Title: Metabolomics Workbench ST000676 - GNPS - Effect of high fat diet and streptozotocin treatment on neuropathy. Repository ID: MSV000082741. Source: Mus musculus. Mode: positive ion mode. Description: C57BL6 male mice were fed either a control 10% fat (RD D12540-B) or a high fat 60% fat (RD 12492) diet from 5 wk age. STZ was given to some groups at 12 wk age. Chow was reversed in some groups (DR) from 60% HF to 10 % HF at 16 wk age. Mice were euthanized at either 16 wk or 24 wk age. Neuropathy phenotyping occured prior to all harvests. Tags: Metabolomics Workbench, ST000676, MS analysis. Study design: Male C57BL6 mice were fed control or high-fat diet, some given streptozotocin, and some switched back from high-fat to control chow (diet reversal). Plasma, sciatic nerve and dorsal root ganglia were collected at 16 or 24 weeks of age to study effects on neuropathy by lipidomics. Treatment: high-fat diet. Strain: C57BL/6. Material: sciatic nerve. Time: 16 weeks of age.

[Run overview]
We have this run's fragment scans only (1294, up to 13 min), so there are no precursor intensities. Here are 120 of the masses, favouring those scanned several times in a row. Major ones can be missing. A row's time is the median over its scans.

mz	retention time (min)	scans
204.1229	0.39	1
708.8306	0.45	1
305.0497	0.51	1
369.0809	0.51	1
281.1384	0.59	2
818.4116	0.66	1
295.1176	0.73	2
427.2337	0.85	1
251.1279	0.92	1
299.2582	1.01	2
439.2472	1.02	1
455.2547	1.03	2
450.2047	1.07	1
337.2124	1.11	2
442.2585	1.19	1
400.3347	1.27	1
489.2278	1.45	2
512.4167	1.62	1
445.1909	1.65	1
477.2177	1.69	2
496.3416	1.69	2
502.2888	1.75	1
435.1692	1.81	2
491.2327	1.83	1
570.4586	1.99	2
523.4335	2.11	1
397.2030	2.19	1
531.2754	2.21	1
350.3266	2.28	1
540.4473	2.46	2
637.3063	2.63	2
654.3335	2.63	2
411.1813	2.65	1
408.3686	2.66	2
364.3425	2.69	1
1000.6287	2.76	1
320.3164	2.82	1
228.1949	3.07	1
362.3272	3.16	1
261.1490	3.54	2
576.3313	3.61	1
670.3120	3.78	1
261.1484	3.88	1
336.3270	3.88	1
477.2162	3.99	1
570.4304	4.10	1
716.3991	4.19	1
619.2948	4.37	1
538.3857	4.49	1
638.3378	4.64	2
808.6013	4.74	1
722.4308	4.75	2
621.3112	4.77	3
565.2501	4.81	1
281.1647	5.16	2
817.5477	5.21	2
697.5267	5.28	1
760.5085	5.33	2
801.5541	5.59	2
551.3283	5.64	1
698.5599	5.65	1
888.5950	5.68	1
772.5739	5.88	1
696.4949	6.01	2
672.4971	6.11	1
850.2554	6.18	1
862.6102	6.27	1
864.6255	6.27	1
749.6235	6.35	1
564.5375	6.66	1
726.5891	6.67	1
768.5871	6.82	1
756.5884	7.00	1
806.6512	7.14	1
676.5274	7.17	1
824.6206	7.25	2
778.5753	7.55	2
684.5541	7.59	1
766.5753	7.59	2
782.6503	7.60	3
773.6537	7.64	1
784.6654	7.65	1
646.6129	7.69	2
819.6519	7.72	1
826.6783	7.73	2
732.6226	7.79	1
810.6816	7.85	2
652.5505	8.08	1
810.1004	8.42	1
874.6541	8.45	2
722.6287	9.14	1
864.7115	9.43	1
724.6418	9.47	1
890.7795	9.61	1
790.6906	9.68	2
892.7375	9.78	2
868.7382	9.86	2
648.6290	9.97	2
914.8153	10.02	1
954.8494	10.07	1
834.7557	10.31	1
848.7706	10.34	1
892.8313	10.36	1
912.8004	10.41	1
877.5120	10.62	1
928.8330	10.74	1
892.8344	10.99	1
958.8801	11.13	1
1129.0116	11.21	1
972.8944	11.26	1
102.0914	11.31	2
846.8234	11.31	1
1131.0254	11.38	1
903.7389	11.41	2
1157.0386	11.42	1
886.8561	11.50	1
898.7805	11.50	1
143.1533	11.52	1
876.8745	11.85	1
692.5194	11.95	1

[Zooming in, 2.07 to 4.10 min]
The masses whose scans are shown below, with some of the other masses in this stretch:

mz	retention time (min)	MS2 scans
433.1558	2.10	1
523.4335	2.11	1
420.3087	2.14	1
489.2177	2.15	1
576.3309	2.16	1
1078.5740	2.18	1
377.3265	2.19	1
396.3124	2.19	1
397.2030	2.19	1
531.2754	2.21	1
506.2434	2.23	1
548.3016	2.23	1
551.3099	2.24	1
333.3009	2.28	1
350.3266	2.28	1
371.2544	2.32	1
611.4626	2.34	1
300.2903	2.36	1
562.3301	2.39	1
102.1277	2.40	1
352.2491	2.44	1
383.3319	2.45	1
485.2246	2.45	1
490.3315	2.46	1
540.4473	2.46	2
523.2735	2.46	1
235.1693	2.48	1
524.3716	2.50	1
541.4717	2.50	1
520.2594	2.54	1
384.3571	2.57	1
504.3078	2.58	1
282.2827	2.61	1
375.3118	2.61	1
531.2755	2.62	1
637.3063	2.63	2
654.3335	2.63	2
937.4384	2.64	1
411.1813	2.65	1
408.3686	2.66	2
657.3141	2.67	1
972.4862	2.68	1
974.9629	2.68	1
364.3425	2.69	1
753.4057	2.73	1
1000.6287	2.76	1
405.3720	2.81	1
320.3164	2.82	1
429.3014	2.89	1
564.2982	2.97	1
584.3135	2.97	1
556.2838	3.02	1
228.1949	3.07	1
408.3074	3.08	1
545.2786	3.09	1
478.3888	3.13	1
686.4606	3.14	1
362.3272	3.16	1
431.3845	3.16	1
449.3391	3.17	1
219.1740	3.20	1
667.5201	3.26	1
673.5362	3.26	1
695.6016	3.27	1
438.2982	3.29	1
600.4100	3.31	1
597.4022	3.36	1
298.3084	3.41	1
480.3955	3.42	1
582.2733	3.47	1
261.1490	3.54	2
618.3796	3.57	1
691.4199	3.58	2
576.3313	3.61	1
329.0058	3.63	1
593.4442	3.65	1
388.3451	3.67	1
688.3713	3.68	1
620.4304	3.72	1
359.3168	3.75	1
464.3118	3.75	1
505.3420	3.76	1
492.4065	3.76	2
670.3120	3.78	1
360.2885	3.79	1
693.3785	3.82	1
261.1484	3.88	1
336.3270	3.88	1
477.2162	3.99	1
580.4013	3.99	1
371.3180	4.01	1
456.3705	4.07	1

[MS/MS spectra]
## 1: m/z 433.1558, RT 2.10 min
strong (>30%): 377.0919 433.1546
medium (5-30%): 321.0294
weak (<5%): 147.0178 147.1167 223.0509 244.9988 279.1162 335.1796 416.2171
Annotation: Neutral losses: C4H8 to 377.0919. Small ions: 147.1167 C11H15+.

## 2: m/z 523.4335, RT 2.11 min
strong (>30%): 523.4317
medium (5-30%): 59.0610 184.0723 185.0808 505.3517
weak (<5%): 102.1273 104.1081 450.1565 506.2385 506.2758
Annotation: Small ions: 102.1273 C6H16N+, 59.0610 C2H7N2+.

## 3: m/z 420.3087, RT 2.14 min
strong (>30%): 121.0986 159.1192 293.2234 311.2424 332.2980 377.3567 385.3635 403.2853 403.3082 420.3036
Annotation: Ion formula probably C25H42NO4+. This scan alone may not settle the call.

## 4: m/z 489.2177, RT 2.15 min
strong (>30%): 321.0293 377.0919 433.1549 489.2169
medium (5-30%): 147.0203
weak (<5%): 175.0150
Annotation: Ion formula probably C23H39O7P2+. Another ion of the same compound would help confirm this.
Peak formulas, by exact mass: 489.2169 = C23H39O7P2+ precursor; 433.1549 = C19H31O7P2+ loss of C4H8; 377.0919 = C15H23O7P2+; 321.0293 = C11H15O7P2+; 147.0203 = C5H8O3P+

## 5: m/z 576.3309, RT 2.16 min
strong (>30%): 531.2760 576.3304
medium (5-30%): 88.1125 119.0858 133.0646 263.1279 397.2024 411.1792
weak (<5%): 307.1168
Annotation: Small ions: 119.0858 C9H11+, 88.1125 C5H14N+. Formula candidates: C35H46NO6+ 0.13.

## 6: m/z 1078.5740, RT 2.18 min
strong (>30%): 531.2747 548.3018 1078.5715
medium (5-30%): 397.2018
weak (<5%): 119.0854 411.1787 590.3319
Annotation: Ion formula probably C66H80NO12+. Another ion of the same compound would help confirm this. Much of the strong signal is not assigned to this ion.

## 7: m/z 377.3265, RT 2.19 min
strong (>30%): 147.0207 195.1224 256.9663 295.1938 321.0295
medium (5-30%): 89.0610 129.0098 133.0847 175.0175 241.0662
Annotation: Ion formula probably C21H45O5+.

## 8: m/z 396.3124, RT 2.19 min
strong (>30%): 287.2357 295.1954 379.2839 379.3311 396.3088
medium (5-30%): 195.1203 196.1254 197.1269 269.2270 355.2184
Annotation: The ion is C23H42NO4+.

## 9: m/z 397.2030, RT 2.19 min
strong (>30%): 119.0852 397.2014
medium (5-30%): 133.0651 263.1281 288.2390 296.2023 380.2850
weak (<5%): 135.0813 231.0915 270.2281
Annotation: Ion formula probably C24H29O5+. This scan alone may not settle the call.
Peak formulas, by exact mass: 397.2014 = C24H29O5+ precursor; 263.1281 = C15H19O4+; 135.0813 = C9H11O+; 133.0651 = C9H9O+; 119.0852 = C9H11+

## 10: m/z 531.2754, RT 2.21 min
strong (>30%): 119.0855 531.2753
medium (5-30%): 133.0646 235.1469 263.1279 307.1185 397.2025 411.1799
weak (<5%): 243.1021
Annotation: Ion formula probably C33H39O6+. Another ion of the same compound would help confirm this.
Peak formulas, by exact mass: 531.2753 = C33H39O6+ precursor; 411.1799 = C24H27O6+; 397.2025 = C24H29O5+; 307.1185 = C16H19O6+; 263.1279 = C15H19O4+; 243.1021 = C15H15O3+; 235.1469 = C18H19+; 133.0646 = C9H9O+; 119.0855 = C9H11+

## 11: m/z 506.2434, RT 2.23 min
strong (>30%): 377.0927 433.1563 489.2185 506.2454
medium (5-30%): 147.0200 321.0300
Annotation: Ion C23H42NO7P2+, likely [M+NH4]+ of C23H38O7P2; structure open.
Chance of each structure for C23H38O7P2 [M+NH4]+: 18% CC(C)(C)c1cc(C(C)(C)C)c(OP2OCC3(CO2)COP(=O)(O)OC3)c(C(C)(C)C)c1 (in silico); 82% not listed
Peak formulas, by exact mass: 506.2454 = C23H42NO7P2+ precursor; 489.2185 = C23H39O7P2+ loss of NH3; 433.1563 = C19H31O7P2+ loss of C4H11N; 377.0927 = C15H23O7P2+; 321.0300 = C11H15O7P2+; 147.0200 = C5H8O3P+

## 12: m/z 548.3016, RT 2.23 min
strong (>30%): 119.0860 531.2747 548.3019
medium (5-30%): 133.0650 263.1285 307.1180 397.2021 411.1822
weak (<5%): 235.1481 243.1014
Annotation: Ion C33H42NO6+, likely [M+NH4]+ of C33H38O6; structure open.
Peak formulas, by exact mass: 548.3019 = C33H42NO6+ precursor; 531.2747 = C33H39O6+ loss of NH3; 411.1822 = C24H27O6+; 397.2021 = C24H29O5+; 307.1180 = C16H19O6+; 263.1285 = C15H19O4+; 235.1481 = C18H19+; 133.0650 = C9H9O+; 119.0860 = C9H11+

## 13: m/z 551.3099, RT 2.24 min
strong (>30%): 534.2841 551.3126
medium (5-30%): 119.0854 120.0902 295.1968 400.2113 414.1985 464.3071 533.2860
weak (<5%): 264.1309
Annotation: Neutral losses: NH3 to 534.2841. Small ions: 119.0854 C9H11+.

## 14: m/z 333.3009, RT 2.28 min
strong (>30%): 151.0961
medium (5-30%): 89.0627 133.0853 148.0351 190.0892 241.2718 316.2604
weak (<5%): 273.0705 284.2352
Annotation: Ion C19H41O4+, likely [M+H]+ of C19H40O4; structure open. Class: Organooxygen compounds. This scan alone may not settle the call.
Chance of each structure for C19H40O4 [M+H]+: 43% 2-[2-(2-tridecoxyethoxy)ethoxy]ethanol, CCCCCCCCCCCCCOCCOCCOCCO; 3% 2-[2-[2-(11-methyldodecoxy)ethoxy]ethoxy]ethanol, CC(C)CCCCCCCCCCOCCOCCOCCO; 3% 2-[2-(2-tridecan-2-yloxyethoxy)ethoxy]ethanol, CCCCCCCCCCCC(C)OCCOCCOCCO; 51% not listed
Peak formulas, by exact mass: 151.0961 = C6H15O4+

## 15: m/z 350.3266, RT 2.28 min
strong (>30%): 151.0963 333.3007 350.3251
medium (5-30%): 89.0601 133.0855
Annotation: Comes out with scan 14, and together they fit one molecule, C19H40O4, as [M+H]+ there and [M+NH4]+ here. [M+NH4]+ of C19H40O4; a weak lead is 2-[2-(2-tridecoxyethoxy)ethoxy]ethanol, CCCCCCCCCCCCCOCCOCCOCCO or something close to it. Class: Organooxygen compounds.
Peak formulas, by exact mass: 350.3251 = C19H44NO4+ precursor; 333.3007 = C19H41O4+ loss of NH3; 151.0963 = C6H15O4+

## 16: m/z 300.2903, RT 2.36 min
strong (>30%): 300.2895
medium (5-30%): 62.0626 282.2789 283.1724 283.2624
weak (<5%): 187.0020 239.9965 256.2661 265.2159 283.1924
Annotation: [M+H]+ of C18H37NO2; a weak lead is Palmitoylethanolamide, CCCCCCCCCCCCCCCC(=O)NCCO or something close to it.
Peak formulas, by exact mass: 300.2895 = C18H38NO2+ precursor; 283.2624 = C18H35O2+ loss of NH3; 282.2789 = C18H36NO+ loss of H2O

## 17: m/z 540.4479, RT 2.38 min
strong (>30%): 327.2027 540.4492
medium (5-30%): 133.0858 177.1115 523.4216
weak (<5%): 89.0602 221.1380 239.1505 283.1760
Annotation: Ion C28H62NO8+, likely [M+NH4]+ of C28H58O8; structure open.
Chance of each structure for C28H58O8 [M+NH4]+: 26% CCCCCCCCCCCCCCOCCOCCOCCOCCOCCOCCOCCO; 6% CCCCCCCCCCCCC(C)OCCOCCOCCOCCOCCOCCOCCO (in silico); 68% not listed
Peak formulas, by exact mass: 540.4492 = C28H62NO8+ precursor; 523.4216 = C28H59O8+ loss of NH3; 327.2027 = C14H31O8+

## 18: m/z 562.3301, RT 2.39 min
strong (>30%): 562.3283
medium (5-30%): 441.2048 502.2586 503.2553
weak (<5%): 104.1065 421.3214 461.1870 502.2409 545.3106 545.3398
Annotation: Ion formula probably C34H40N7O+.
Peak formulas, by exact mass: 562.3283 = C34H40N7O+ precursor; 503.2553 = C31H31N6O+ loss of C3H9N; 502.2586 = C32H32N5O+ loss of C2H8N2; 104.1065 = C5H14NO+

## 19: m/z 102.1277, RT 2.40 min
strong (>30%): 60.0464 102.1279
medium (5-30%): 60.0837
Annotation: Ion formula probably C6H16N+.

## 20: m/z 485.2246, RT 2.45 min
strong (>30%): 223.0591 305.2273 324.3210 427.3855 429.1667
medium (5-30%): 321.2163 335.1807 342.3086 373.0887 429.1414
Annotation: No confident match or formula.

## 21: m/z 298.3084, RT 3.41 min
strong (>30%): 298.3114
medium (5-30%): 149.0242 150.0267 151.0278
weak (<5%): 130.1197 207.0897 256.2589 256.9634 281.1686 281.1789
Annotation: No annotation.

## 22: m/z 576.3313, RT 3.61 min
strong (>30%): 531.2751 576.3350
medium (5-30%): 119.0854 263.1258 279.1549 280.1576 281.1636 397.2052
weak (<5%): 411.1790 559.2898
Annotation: Neutral losses: C2H7N to 531.2751. Small ions: 119.0854 C9H11+.

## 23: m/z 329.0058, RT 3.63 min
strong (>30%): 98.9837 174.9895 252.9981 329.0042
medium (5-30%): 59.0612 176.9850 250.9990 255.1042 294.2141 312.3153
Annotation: Small ions: 59.0612 C2H7N2+. Formula candidates: C9H12N2NaO6P2+ 0.09.

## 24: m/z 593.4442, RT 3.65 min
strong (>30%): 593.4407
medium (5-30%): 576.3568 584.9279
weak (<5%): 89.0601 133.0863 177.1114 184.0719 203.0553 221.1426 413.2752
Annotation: Small ions: 133.0863 C6H13O3+, 89.0601 C4H9O2+.

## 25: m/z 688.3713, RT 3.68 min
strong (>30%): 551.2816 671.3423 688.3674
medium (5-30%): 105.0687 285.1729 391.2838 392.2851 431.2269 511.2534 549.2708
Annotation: Neutral losses: NH3 to 671.3423.

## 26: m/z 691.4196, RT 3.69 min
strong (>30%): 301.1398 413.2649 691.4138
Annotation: Ion formula probably C40H60NaO8+.
Peak formulas, by exact mass: 691.4138 = C40H60NaO8+ precursor; 413.2649 = C24H38NaO4+; 301.1398 = C16H22NaO4+

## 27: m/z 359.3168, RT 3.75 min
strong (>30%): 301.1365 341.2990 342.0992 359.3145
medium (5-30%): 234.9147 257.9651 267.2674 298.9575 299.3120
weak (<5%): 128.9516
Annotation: The ion is C21H43O4+. Much of the strong signal is not assigned to this ion.

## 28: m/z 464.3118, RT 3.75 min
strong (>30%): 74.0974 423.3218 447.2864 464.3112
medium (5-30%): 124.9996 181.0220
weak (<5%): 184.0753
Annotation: Neutral losses: NH3 to 447.2864. Small ions: 74.0974 C4H12N+.

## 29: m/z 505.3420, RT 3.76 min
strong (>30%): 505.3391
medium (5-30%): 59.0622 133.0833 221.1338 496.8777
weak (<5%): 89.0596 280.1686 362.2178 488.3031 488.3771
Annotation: Small ions: 89.0596 C4H9O2+.

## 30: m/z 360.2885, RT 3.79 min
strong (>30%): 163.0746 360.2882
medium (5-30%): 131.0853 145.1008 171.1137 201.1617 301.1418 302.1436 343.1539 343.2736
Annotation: Ion formula probably C23H38NO2+. This scan alone may not settle the call.

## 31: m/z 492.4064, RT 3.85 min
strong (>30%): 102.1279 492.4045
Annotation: Ion formula probably C30H54NO4+.

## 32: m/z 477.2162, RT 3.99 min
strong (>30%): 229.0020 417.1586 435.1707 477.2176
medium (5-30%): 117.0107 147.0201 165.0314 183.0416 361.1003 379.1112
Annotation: Ion formula probably C22H39O7P2+.
Peak formulas, by exact mass: 477.2176 = C22H39O7P2+ precursor; 435.1707 = C19H33O7P2+ loss of C3H6; 417.1586 = C19H31O6P2+ loss of C3H8O; 229.0020 = C5H11O6P2+; 165.0314 = C5H10O4P+; 147.0201 = C5H8O3P+

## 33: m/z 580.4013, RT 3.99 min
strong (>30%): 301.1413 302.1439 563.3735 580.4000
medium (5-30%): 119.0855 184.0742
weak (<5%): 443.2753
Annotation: Neutral losses: NH3 to 563.3735. Small ions: 119.0855 C9H11+.

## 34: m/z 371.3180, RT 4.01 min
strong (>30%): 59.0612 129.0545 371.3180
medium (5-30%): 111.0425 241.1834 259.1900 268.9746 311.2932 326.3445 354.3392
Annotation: The ion is C22H43O4+. This scan alone may not settle the call.

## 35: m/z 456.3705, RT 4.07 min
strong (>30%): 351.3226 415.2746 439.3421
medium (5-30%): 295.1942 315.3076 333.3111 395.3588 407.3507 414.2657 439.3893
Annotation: Ion formula probably C26H50NO5+. This scan alone may not settle the call.

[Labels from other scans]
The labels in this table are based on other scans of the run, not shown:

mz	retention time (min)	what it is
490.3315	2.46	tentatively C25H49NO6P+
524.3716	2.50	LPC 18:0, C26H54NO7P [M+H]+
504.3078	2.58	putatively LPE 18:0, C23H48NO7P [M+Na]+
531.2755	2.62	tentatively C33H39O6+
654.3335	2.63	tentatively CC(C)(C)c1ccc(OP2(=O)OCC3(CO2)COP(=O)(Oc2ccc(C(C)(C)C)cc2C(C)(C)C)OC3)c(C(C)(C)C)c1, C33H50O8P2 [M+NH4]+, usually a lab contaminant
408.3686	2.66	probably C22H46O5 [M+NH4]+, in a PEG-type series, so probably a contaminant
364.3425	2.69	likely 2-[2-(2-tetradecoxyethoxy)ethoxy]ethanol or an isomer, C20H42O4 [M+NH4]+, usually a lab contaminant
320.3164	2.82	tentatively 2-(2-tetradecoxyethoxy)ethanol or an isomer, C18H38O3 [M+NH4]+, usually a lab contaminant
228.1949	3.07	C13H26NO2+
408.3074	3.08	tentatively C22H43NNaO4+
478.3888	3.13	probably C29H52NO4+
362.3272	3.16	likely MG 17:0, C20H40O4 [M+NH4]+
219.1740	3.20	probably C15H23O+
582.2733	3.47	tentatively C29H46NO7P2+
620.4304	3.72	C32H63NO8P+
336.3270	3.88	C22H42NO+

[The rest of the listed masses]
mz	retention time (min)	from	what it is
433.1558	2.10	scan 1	no label
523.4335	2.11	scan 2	no label
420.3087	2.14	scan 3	tentatively C25H42NO4+
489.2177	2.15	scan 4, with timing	probably [M+H]+ of the molecule that gives 506.2434 (C23H38O7P2)
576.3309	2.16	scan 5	no label
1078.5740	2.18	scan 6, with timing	probably [2M+NH4]+ of the molecule that gives 548.3016 (C33H38O6)
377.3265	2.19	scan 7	tentatively C21H45O5+
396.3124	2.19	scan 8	probably C23H42NO4+
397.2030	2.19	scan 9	tentatively C24H29O5+
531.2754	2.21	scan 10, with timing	probably [M+H]+ of the molecule that gives 548.3016 (C33H38O6)
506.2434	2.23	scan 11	probably C23H38O7P2 [M+NH4]+
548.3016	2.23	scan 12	probably C33H38O6 [M+NH4]+
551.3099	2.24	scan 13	no label
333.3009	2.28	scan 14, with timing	probably [M+H]+ of the molecule that gives 350.3266 (tentatively 2-[2-(2-tridecoxyethoxy)ethoxy]ethanol or an isomer), usually a lab contaminant
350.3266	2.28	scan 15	tentatively 2-[2-(2-tridecoxyethoxy)ethoxy]ethanol or an isomer, C19H40O4 [M+NH4]+, usually a lab contaminant
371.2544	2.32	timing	probably [M+K]+ of the molecule that gives 350.3266 (tentatively 2-[2-(2-tridecoxyethoxy)ethoxy]ethanol or an isomer), usually a lab contaminant
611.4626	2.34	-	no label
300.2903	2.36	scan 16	tentatively Palmitoylethanolamide or an isomer, C18H37NO2 [M+H]+
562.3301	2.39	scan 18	tentatively C34H40N7O+
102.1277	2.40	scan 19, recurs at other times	tentatively C6H16N+ (perhaps background, or a peak's tail)
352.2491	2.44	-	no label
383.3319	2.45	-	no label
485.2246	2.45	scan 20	no label
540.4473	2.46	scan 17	probably C28H58O8 [M+NH4]+, in a PEG-type series, so probably a contaminant
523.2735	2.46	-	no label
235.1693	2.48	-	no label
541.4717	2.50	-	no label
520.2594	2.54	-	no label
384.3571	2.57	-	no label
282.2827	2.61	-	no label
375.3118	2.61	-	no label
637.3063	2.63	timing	probably [M+H]+ of the molecule that gives 654.3335 (C33H50O8P2), usually a lab contaminant
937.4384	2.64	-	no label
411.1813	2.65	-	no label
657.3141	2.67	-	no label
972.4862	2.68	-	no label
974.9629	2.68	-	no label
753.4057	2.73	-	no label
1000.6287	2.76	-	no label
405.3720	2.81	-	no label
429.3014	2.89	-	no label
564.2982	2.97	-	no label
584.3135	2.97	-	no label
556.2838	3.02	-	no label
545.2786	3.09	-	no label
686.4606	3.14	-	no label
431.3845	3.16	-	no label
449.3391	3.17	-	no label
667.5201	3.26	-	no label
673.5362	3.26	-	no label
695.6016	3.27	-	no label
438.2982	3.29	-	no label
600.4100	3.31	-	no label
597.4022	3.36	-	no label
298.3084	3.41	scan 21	no label
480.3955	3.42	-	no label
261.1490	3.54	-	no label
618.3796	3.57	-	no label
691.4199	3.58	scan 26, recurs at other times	tentatively C40H60NaO8+ (perhaps background, or a peak's tail)
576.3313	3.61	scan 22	no label
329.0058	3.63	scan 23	no label
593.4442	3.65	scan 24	no label
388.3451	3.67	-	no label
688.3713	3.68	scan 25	no label
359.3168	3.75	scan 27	probably C21H43O4+ (the spectrum may be mixed)
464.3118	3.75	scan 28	no label
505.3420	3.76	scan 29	no label
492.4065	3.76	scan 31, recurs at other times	tentatively C30H54NO4+ (perhaps background, or a peak's tail)
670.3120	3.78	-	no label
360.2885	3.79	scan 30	tentatively C23H38NO2+
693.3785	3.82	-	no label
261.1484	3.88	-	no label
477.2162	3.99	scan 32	tentatively C22H39O7P2+
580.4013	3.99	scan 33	no label
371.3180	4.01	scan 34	probably C22H43O4+
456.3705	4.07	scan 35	tentatively C26H50NO5+

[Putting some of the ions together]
- At 2.23 min, 2 masses probably come from one molecule, C23H38O7P2: 506.2434 [M+NH4]+ and 489.2177 [M+H]+.
- At 2.23 min, 3 masses probably come from one molecule, C33H38O6: 548.3016 [M+NH4]+, 531.2754 [M+H]+ and 1078.5740 [2M+NH4]+.
- At 2.28 min, 3 masses probably come from one molecule, tentatively 2-[2-(2-tridecoxyethoxy)ethoxy]ethanol or an isomer (C19H40O4), usually a lab contaminant: 350.3266 [M+NH4]+, 333.3009 [M+H]+ and 371.2544 [M+K]+.
- At 2.63 min, 2 masses probably come from one molecule, tentatively CC(C)(C)c1ccc(OP2(=O)OCC3(CO2)COP(=O)(Oc2ccc(C(C)(C)C)cc2C(C)(C)C)OC3)c(C(C)(C)C)c1 (C33H50O8P2), usually a lab contaminant: 654.3335 [M+NH4]+ and 637.3063 [M+H]+.